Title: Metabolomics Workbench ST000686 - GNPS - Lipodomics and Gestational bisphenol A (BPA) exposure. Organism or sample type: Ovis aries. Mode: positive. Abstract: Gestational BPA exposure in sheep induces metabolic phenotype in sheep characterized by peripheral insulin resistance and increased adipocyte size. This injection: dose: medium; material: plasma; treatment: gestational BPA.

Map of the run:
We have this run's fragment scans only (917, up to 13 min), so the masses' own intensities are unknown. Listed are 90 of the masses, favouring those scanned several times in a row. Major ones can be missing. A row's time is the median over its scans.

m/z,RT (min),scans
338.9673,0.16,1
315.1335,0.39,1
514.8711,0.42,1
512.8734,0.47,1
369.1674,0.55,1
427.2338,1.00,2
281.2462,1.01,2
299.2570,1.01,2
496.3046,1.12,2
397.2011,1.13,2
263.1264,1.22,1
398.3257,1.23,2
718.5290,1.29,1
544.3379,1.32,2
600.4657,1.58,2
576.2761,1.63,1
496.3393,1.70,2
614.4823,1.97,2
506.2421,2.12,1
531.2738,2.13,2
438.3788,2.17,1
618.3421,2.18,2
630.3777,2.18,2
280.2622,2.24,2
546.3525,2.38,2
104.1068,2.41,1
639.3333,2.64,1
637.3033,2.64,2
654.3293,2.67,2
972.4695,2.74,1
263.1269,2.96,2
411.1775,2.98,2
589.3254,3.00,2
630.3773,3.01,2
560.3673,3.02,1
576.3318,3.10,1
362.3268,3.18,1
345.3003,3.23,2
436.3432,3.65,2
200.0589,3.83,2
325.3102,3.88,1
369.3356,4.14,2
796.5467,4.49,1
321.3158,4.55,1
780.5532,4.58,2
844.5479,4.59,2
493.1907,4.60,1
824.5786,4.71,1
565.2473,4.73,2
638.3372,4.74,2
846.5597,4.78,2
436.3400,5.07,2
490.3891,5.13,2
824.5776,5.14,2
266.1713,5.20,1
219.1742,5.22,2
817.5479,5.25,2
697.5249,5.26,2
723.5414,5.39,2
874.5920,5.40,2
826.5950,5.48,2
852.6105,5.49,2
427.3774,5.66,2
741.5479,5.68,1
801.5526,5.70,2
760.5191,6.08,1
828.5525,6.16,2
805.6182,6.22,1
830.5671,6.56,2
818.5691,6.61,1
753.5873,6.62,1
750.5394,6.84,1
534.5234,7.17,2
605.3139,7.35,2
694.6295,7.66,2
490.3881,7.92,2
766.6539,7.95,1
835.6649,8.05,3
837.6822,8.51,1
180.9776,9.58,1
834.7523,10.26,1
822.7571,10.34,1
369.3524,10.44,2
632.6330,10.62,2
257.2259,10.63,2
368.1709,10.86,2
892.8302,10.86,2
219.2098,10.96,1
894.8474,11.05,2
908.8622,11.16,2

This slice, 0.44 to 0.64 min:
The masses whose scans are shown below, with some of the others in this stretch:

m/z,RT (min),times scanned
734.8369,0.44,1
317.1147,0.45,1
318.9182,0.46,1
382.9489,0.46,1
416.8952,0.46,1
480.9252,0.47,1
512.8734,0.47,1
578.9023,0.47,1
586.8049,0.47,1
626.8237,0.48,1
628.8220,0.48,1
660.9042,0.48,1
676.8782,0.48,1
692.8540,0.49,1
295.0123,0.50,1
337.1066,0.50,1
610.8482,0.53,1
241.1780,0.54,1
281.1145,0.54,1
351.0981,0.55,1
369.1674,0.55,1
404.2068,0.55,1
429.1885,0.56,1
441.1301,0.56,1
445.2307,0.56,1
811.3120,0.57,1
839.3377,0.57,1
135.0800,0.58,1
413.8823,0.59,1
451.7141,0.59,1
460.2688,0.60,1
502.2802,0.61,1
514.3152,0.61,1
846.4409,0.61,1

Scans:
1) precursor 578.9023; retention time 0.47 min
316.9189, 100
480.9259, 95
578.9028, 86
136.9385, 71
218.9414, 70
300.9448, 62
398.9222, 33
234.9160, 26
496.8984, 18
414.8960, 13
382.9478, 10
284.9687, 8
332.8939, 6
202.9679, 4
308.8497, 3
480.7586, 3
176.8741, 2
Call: Likely inorganic or metal-containing ion. Estimated probability 0.80.

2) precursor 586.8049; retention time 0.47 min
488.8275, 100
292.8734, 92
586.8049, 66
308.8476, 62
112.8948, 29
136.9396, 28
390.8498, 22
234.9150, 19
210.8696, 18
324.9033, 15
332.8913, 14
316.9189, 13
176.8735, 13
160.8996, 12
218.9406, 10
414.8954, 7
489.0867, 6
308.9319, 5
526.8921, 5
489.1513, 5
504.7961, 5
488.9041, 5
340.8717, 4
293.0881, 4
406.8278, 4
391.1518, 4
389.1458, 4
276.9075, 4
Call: Likely inorganic or metal-containing ion. Estimated probability 0.80.

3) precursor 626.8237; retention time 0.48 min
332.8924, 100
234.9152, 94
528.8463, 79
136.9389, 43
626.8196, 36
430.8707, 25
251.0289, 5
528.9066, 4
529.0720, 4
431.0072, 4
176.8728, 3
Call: Likely inorganic or metal-containing ion. Estimated probability 0.80.

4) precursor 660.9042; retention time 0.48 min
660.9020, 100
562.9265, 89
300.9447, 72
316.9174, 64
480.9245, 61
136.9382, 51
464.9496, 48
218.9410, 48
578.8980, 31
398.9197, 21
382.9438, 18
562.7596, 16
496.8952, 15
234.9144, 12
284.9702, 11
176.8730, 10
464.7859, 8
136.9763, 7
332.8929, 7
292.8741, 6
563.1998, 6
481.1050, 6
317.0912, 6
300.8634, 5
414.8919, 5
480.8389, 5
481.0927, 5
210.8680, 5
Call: Likely inorganic or metal-containing ion. Estimated probability 0.80.

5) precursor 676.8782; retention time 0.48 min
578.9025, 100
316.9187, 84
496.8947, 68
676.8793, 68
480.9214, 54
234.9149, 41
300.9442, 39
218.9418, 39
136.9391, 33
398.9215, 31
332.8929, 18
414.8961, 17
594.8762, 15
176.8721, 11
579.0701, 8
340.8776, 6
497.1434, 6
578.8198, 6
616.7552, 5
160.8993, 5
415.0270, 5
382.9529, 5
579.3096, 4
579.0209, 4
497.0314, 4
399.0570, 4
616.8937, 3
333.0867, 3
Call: Likely inorganic or metal-containing ion. Estimated probability 0.80.

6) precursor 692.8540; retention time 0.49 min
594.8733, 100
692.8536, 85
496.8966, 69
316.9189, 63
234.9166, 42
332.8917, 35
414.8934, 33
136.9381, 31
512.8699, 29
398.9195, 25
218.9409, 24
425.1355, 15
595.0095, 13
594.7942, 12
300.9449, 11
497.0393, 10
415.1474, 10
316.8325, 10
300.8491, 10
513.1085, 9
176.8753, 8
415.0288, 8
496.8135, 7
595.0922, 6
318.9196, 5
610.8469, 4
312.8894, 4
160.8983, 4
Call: Likely inorganic or metal-containing ion. Estimated probability 0.80.

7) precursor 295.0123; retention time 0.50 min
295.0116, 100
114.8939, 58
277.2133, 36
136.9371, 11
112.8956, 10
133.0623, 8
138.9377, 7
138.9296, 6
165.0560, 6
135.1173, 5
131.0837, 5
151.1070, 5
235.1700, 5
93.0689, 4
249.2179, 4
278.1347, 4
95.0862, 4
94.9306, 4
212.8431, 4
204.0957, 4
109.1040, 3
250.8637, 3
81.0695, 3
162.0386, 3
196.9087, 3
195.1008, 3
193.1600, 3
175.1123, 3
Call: Likely inorganic or metal-containing ion. A better scan would help confirm this. Estimated probability 0.77.

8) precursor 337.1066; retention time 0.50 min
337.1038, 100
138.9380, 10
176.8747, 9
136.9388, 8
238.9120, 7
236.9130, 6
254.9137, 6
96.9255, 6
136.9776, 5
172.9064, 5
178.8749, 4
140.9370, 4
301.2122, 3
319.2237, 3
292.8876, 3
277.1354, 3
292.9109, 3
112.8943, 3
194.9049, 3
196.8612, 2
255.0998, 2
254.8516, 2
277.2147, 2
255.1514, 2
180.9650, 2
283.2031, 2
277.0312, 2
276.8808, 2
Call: No formula scored well. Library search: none.

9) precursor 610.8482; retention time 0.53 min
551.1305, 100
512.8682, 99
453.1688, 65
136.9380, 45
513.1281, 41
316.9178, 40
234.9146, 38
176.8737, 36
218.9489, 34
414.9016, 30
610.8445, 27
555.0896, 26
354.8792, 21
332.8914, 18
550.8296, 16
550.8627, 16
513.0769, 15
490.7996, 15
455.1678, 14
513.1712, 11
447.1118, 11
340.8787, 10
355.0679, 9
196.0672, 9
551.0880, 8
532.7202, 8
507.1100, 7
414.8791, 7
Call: Likely inorganic or metal-containing ion. A better scan would help confirm this. Estimated probability 0.77.

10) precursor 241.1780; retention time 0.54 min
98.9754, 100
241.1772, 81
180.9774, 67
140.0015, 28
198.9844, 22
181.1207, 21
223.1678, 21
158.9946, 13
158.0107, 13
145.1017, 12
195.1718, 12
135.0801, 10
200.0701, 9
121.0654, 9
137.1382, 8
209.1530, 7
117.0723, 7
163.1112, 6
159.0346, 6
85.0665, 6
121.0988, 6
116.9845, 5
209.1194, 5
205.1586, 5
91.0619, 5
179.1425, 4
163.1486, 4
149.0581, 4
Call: Tentative composition C14H25O3+. The call may need more than this one scan. Much of the strong signal is not assigned to this ion.

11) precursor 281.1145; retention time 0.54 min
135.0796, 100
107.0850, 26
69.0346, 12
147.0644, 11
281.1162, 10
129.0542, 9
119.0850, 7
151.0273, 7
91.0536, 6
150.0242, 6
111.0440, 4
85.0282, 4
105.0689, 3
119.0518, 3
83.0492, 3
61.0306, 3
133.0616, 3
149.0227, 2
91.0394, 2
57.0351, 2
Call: Tentative composition C13H17N2O5+. A better scan would help confirm this. Estimated probability 0.69.
Peak assignments:
85.0282: C4H5O2+
91.0536: C7H7+
107.0850: C8H11+
111.0440: C6H7O2+
119.0850: C9H11+
129.0542: C6H9O3+
135.0796: C9H11O+
147.0644: C6H11O4+

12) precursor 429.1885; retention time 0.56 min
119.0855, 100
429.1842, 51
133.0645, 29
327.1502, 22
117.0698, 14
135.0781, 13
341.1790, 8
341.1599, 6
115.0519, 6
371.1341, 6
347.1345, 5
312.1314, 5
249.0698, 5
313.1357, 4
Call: Fragments with one fitting formula: 119.0855 C9H11+, 117.0698 C9H9+. No formula scored well. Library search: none.

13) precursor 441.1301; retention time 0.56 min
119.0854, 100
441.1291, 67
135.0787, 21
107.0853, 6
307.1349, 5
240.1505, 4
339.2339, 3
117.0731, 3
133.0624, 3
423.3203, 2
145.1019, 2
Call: Fragments with one fitting formula: 119.0854 C9H11+, 107.0853 C8H11+. No formula scored well. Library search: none.

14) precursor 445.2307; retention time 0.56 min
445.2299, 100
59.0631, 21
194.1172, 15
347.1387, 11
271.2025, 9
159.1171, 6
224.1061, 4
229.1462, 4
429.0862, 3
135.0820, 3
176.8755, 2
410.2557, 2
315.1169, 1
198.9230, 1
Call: Tentative composition C24H33N2O6+. Another ion of the same compound would help confirm this. Estimated probability 0.68.
Peak assignments:
159.1171: C12H15+
194.1172: C11H16NO2+
224.1061: C15H14NO+
229.1462: C15H19NO+•
271.2025: C14H27N2O3+
347.1387: C21H19N2O3+
445.2299: C24H33N2O6+ (precursor)

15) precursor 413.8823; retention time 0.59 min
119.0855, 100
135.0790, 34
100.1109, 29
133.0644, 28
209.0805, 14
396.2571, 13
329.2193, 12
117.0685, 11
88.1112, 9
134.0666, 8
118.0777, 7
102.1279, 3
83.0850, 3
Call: Fragments with one fitting formula: 119.0855 C9H11+, 100.1109 C6H14N+, 88.1112 C5H14N+. No formula scored well. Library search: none.

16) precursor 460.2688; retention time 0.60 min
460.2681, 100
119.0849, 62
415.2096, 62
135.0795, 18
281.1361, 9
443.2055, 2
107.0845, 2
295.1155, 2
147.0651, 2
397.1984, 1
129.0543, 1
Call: Tentative composition C26H38NO6+. Estimated probability 0.59.
Peak assignments:
119.0849: C9H11+
135.0795: C9H11O+
281.1361: C15H21O5+
415.2096: C24H31O6+ (loss of C2H7N)
460.2681: C26H38NO6+ (precursor)

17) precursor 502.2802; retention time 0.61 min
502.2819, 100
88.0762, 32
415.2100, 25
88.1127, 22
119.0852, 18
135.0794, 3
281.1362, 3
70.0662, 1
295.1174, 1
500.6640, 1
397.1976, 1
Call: Ranked ion formulas (unconfirmed): C28H40NO7+ 0.51. Under C28H40NO7+: assigned ions: 415.2100 C24H31O6+, 281.1362 C15H21O5+, 135.0794 C9H11O+, 119.0852 C9H11+. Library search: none.

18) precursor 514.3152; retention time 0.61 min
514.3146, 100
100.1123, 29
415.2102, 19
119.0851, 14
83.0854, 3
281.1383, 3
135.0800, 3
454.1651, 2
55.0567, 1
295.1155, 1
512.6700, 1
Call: Fragments with one fitting formula: 119.0851 C9H11+, 100.1123 C6H14N+, 83.0854 C6H11+. Ranked ion formulas (unconfirmed): C30H44NO6+ 0.41. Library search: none.

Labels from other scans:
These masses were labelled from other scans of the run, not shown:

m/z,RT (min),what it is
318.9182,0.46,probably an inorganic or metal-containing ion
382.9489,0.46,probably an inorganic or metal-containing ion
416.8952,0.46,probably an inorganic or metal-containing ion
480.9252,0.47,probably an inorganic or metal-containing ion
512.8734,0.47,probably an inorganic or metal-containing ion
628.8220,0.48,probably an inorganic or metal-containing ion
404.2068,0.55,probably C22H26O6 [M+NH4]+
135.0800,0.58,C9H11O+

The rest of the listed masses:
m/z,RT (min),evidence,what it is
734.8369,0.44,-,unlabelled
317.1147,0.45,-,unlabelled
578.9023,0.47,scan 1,probably an inorganic or metal-containing ion
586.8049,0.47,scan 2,probably an inorganic or metal-containing ion
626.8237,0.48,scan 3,probably an inorganic or metal-containing ion
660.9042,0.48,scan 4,probably an inorganic or metal-containing ion
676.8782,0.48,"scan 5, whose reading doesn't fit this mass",unlabelled
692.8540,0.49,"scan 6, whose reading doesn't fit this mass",unlabelled
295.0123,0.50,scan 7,probably an inorganic or metal-containing ion
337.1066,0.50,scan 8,unlabelled
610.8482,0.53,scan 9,probably an inorganic or metal-containing ion
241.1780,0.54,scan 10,tentatively C14H25O3+ (the spectrum may be mixed)
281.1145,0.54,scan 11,tentatively C13H17N2O5+
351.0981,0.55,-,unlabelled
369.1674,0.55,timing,probably [M+H-H2O]+ of the molecule that gives 404.2068 (C22H26O6)
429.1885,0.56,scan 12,unlabelled
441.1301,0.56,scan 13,unlabelled
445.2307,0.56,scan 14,tentatively C24H33N2O6+
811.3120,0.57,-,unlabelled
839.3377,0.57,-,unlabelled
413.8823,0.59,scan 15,unlabelled
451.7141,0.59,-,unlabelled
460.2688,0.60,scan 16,tentatively C26H38NO6+
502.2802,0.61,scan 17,unlabelled
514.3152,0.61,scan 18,unlabelled
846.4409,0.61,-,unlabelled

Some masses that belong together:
- At 0.55 min, 2 masses probably come from one molecule, C22H26O6: 404.2068 [M+NH4]+ and 369.1674 [M+H-H2O]+.